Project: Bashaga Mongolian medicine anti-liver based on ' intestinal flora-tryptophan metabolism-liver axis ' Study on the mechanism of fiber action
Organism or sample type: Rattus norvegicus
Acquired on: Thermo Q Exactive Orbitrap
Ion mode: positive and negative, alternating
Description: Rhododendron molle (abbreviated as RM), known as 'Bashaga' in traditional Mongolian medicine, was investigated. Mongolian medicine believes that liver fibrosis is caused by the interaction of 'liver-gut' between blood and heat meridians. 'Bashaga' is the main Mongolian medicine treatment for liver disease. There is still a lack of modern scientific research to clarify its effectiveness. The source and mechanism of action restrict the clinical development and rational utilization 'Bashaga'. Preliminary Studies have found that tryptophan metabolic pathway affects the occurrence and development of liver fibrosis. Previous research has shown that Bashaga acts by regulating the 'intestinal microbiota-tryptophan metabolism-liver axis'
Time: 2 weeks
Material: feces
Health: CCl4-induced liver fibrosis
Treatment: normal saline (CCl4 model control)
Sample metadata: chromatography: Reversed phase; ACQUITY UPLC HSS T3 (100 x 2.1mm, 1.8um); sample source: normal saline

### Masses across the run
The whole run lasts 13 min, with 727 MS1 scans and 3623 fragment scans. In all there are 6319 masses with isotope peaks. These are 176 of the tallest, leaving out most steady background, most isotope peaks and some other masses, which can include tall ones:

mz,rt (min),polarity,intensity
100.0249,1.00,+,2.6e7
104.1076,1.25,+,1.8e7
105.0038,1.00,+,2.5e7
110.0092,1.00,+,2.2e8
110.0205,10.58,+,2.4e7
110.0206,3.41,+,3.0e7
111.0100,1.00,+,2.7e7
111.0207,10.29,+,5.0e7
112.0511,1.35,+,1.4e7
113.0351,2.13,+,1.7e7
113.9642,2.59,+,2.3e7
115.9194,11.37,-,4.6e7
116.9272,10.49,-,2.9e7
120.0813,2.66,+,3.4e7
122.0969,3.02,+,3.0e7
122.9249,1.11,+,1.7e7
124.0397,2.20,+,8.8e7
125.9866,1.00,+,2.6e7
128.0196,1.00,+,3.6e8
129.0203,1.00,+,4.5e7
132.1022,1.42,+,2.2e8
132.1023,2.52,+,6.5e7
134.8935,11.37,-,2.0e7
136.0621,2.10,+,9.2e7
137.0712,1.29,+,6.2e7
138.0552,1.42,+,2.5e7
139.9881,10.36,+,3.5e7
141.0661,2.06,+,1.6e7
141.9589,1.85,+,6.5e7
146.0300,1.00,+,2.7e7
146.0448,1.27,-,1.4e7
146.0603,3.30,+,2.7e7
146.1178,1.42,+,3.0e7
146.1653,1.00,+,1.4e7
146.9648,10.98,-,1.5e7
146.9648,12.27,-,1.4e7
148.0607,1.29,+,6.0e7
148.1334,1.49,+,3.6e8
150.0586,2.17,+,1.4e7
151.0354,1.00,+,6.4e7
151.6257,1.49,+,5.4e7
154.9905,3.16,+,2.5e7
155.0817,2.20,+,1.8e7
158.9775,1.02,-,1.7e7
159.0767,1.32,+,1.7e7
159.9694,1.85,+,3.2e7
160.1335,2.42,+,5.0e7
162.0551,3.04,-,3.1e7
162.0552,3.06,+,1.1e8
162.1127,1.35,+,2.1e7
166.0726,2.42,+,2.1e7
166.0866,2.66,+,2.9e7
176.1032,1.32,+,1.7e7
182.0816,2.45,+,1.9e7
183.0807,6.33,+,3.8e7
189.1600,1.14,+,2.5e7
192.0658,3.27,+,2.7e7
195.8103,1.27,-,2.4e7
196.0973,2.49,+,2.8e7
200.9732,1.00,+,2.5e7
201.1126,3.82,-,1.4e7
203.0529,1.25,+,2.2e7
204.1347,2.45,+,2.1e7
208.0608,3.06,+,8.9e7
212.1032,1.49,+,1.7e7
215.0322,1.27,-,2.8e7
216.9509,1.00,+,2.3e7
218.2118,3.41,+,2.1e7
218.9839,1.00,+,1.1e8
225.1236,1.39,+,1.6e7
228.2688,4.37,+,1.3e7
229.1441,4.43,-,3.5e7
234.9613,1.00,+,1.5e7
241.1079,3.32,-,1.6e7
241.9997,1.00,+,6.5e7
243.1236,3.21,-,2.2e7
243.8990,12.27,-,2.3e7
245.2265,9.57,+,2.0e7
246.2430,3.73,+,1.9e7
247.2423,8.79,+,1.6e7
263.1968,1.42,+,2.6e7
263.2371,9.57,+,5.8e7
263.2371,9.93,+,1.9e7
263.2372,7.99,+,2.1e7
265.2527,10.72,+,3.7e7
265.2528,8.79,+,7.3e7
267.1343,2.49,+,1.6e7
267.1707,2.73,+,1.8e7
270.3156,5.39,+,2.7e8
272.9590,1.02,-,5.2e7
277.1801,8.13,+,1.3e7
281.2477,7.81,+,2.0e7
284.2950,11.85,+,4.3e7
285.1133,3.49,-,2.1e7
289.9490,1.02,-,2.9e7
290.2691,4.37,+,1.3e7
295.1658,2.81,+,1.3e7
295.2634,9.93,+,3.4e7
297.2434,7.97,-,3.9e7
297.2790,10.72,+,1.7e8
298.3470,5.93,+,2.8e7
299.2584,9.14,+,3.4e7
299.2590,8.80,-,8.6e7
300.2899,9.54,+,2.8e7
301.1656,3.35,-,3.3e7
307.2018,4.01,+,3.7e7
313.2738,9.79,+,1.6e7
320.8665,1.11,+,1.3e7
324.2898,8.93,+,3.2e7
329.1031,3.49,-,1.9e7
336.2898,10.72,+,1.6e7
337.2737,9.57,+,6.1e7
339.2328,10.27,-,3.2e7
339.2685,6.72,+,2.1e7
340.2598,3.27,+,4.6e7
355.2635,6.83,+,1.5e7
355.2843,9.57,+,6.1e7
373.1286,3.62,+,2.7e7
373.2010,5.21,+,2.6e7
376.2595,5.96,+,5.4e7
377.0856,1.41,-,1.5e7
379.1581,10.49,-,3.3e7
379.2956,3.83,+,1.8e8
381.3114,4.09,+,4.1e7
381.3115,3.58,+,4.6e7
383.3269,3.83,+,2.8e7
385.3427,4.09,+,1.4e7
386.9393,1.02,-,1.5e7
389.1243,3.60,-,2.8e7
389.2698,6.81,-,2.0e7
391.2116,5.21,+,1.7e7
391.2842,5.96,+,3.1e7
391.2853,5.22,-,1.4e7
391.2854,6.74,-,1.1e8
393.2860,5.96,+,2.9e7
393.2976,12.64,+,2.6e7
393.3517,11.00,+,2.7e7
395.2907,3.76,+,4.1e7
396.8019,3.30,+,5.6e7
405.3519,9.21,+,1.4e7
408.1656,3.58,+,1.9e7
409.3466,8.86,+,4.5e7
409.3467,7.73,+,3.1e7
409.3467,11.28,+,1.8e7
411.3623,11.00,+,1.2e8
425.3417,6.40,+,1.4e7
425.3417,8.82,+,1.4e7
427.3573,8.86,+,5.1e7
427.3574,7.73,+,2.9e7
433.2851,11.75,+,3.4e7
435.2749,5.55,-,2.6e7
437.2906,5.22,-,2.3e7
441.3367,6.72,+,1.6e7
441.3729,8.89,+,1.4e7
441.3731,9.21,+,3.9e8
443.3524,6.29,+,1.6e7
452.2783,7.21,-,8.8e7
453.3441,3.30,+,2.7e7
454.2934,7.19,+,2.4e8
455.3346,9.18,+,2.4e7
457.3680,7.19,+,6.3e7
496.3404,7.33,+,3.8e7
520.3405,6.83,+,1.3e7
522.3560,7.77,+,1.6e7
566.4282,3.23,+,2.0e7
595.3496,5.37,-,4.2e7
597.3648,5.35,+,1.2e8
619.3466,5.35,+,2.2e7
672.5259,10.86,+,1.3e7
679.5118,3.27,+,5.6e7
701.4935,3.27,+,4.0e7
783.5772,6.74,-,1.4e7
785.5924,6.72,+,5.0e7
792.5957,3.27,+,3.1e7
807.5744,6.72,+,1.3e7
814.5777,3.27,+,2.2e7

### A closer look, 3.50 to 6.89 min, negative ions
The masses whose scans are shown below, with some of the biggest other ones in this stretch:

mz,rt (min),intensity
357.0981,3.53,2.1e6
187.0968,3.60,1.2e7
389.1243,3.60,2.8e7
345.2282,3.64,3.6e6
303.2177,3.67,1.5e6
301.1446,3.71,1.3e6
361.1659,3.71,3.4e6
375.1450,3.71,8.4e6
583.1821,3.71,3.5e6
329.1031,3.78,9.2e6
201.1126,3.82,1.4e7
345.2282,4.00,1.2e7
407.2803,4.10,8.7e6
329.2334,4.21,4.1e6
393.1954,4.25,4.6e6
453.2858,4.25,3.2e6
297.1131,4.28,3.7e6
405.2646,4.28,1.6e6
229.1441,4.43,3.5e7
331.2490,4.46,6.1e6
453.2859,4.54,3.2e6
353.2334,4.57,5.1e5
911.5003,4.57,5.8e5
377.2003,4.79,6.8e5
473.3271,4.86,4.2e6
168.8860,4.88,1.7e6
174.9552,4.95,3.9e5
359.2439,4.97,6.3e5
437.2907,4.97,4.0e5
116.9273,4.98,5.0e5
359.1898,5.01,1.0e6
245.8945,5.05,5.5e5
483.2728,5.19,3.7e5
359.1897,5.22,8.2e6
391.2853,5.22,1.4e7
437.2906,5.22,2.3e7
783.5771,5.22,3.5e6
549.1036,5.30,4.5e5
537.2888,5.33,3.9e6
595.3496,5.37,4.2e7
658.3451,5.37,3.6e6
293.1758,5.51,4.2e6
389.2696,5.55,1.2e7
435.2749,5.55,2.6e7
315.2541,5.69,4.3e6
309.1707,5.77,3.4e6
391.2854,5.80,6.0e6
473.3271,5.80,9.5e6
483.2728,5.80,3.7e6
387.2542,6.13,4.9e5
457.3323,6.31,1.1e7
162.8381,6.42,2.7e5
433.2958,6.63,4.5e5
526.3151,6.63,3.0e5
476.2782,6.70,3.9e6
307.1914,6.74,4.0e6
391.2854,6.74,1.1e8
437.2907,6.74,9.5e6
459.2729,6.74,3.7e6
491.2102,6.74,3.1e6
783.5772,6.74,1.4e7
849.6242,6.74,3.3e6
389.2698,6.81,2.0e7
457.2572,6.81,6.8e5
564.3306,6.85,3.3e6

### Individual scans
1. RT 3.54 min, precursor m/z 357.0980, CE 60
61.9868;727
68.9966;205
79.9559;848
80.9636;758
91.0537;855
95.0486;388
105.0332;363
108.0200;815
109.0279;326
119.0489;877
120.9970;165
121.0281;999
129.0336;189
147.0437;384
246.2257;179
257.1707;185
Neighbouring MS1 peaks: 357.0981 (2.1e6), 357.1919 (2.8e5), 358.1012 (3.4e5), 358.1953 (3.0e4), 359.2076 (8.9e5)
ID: Tentative composition C19H17O7-. Much of the strong signal is not assigned to this ion.

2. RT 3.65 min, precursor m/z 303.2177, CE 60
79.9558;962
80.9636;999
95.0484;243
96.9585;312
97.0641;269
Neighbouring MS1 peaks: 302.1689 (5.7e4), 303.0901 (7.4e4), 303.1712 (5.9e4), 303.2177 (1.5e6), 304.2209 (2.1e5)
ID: Tentative composition C16H31O5-. A better scan would help confirm this. Much of the strong signal is not assigned to this ion.

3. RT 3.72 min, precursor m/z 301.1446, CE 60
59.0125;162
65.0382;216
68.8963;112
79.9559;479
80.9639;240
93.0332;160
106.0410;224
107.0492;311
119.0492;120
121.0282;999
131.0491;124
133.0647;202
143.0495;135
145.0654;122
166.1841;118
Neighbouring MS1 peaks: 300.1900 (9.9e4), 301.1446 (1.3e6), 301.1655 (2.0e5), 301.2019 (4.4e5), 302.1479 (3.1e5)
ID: Likely Enterodiol, OCC(Cc1cccc(O)c1)C(CO)Cc1cccc(O)c1 (C18H22O4, [M-H]-).

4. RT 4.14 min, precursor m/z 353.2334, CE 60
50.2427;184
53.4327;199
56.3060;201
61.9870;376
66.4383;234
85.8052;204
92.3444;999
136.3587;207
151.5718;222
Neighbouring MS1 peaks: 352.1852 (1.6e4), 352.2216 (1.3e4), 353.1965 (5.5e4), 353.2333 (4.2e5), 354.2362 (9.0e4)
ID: Tentative composition C20H33O5-. A better scan would help confirm this. Much of the strong signal is not assigned to this ion.

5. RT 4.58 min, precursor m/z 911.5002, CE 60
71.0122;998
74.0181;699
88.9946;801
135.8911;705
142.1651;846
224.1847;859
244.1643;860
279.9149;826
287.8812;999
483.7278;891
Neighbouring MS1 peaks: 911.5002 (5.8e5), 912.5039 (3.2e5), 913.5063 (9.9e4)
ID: Tentative composition C47H75O17-. A better scan would help confirm this. Much of the strong signal is not assigned to this ion.

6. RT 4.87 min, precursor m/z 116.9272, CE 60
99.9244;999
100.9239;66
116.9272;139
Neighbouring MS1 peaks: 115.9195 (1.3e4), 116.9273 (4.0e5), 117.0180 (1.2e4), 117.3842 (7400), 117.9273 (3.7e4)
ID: Likely inorganic or metal-containing ion.

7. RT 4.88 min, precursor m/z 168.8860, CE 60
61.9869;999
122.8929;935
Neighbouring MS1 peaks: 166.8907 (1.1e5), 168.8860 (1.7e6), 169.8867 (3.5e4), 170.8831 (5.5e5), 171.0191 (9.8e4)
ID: Likely inorganic or metal-containing ion. A better scan would help confirm this.

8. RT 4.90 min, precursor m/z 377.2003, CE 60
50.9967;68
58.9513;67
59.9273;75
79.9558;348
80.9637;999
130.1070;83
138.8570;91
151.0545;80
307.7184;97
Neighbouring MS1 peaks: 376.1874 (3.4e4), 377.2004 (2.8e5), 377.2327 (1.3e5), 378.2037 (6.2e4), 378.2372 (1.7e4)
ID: Tentative composition C18H33O6S-. A better scan would help confirm this.

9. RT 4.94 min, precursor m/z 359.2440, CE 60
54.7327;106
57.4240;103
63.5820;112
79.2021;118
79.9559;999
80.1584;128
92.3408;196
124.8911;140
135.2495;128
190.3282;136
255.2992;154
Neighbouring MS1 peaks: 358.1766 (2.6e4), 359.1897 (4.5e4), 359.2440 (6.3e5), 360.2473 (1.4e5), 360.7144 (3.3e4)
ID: Tentative composition C19H35O6-. Much of the strong signal is not assigned to this ion.

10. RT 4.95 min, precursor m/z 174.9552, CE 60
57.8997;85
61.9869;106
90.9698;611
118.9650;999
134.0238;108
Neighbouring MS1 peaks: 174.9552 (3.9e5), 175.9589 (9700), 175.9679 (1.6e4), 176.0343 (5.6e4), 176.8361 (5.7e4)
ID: Likely inorganic or metal-containing ion.

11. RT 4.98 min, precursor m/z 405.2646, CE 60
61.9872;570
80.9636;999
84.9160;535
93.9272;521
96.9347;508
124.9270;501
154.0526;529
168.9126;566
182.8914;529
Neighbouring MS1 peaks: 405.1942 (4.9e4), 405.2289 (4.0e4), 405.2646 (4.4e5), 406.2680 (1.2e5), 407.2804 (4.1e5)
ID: Tentative composition C24H37O5-. A better scan would help confirm this. Much of the strong signal is not assigned to this ion.

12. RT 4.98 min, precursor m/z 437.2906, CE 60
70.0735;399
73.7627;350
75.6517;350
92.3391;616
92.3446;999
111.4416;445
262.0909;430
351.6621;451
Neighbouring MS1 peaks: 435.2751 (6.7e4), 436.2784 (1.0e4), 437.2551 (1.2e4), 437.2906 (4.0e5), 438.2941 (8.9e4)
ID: The ion is C25H41O6-. A better scan would help confirm this. Much of the strong signal is not assigned to this ion.

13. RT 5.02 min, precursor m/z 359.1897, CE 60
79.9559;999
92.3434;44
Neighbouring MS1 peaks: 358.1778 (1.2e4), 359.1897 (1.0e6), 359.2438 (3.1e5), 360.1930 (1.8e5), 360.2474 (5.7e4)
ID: Tentative composition C18H31O5S-. This ion alone may not settle the call.

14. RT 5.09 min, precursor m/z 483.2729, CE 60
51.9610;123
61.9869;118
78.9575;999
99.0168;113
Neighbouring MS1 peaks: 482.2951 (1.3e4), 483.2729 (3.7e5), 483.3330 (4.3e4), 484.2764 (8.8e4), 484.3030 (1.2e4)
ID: Tentative composition C22H44O9P-. Much of the strong signal is not assigned to this ion.

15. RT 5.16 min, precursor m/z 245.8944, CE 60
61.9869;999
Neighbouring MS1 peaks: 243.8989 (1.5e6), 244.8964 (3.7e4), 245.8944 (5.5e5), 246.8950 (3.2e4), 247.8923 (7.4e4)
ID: Likely inorganic or metal-containing ion.

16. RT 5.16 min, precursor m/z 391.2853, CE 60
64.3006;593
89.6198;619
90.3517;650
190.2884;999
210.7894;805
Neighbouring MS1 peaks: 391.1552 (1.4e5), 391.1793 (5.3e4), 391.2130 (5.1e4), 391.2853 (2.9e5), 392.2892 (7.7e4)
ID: The ion is C24H39O4-. This ion alone may not settle the call. Much of the strong signal is not assigned to this ion.

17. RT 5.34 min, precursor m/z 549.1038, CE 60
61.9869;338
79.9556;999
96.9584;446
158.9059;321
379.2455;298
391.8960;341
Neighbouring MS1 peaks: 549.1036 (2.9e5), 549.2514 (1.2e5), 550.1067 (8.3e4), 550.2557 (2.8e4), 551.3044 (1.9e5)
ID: Likely inorganic or metal-containing ion.

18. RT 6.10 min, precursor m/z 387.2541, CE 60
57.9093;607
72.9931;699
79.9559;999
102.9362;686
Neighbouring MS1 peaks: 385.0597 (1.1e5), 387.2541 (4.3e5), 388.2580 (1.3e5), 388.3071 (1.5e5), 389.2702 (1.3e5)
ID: Tentative composition C24H35O4-. Much of the strong signal is not assigned to this ion.

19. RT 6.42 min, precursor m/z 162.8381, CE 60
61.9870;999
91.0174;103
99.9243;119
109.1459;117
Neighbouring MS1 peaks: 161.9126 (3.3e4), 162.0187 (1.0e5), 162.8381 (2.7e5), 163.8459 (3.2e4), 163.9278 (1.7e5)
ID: Likely inorganic or metal-containing ion.

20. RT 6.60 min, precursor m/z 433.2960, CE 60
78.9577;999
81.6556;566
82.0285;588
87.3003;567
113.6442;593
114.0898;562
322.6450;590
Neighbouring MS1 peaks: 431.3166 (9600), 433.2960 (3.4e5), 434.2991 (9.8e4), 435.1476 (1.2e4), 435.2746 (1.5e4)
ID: Tentative composition C26H41O5-. Much of the strong signal is not assigned to this ion.

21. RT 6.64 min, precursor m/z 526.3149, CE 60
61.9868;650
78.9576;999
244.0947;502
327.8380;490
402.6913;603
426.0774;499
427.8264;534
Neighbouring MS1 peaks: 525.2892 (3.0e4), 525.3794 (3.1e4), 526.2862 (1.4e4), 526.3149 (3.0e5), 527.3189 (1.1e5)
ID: Tentative composition C24H49NO9P-. A better scan would help confirm this. Much of the strong signal is not assigned to this ion.

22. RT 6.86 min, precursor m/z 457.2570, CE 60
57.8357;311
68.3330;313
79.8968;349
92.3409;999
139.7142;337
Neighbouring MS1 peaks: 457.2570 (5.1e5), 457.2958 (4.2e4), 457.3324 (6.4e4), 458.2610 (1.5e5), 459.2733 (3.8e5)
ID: The ion is C25H38NaO6-. This ion alone may not settle the call. Much of the strong signal is not assigned to this ion.

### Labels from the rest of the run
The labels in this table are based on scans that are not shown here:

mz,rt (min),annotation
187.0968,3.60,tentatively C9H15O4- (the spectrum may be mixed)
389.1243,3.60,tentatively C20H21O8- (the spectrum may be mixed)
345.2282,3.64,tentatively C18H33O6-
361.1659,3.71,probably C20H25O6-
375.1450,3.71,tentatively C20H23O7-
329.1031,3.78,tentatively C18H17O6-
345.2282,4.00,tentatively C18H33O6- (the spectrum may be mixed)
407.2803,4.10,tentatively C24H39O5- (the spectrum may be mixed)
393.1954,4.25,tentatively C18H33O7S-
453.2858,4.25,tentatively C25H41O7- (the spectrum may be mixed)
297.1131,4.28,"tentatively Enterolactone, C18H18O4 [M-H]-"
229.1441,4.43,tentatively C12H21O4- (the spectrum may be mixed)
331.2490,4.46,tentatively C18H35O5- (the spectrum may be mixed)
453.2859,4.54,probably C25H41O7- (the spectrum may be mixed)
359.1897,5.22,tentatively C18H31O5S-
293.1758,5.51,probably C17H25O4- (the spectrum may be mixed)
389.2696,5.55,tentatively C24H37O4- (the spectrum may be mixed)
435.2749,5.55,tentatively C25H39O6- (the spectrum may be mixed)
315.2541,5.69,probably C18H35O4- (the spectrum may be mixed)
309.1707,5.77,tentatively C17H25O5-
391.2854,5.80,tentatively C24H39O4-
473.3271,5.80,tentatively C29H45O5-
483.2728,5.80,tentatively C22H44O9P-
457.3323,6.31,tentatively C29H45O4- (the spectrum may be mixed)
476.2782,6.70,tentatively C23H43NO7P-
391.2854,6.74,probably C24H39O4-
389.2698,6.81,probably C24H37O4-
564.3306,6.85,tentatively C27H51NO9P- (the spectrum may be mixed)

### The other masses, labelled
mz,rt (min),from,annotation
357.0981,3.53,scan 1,tentatively C19H17O7- (the spectrum may be mixed)
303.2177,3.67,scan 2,tentatively C16H31O5- (the spectrum may be mixed)
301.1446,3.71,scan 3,"likely Enterodiol, C18H22O4 [M-H]-"
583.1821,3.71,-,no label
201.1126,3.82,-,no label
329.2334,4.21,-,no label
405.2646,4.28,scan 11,tentatively C24H37O5- (the spectrum may be mixed)
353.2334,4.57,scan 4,tentatively C20H33O5- (the spectrum may be mixed)
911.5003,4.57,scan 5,tentatively C47H75O17- (the spectrum may be mixed)
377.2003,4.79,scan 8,tentatively C18H33O6S-
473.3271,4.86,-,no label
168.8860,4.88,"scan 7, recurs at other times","probably an inorganic or metal-containing ion (perhaps background, or a peak's tail)"
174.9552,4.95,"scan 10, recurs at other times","probably an inorganic or metal-containing ion (perhaps background, or a peak's tail)"
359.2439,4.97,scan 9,tentatively C19H35O6- (the spectrum may be mixed)
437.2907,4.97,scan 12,probably C25H41O6- (the spectrum may be mixed)
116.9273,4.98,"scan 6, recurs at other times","probably an inorganic or metal-containing ion (perhaps background, or a peak's tail)"
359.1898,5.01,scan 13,tentatively C18H31O5S-
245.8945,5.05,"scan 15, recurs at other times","probably an inorganic or metal-containing ion (perhaps background, or a peak's tail)"
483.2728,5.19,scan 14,tentatively C22H44O9P- (the spectrum may be mixed)
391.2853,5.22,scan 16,"probably C24H39O4- (the spectrum may be mixed), which with 437.2906 and 783.5771 fits [M-H]- of C24H40O4"
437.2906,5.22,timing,probably [M+HCOO]- of the molecule that gives 391.2853 (C24H40O4)
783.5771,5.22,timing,probably [2M-H]- of the molecule that gives 391.2853 (C24H40O4)
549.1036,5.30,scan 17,probably an inorganic or metal-containing ion
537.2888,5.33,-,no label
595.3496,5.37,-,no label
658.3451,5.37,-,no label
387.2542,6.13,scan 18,tentatively C24H35O4- (the spectrum may be mixed)
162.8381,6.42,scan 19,probably an inorganic or metal-containing ion
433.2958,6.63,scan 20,tentatively C26H41O5- (the spectrum may be mixed)
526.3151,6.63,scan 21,tentatively C24H49NO9P- (the spectrum may be mixed)
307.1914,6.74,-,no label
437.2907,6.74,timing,probably [M+HCOO]- of the molecule that gives 391.2854 (C24H40O4)
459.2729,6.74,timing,probably [M-H+HCOONa]- of the molecule that gives 391.2854 (C24H40O4)
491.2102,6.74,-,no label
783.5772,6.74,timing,probably [2M-H]- of the molecule that gives 391.2854 (C24H40O4)
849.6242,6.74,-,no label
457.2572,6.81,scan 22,probably C25H38NaO6- (the spectrum may be mixed)

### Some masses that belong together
- At 5.22 min, 3 masses probably come from one molecule, C24H40O4: 391.2853 [M-H]-, 437.2906 [M+HCOO]- and 783.5771 [2M-H]-.
- At 6.74 min, 4 masses probably come from one molecule, C24H40O4: 391.2854 [M-H]-, 437.2907 [M+HCOO]-, 459.2729 [M-H+HCOONa]- and 783.5772 [2M-H]-.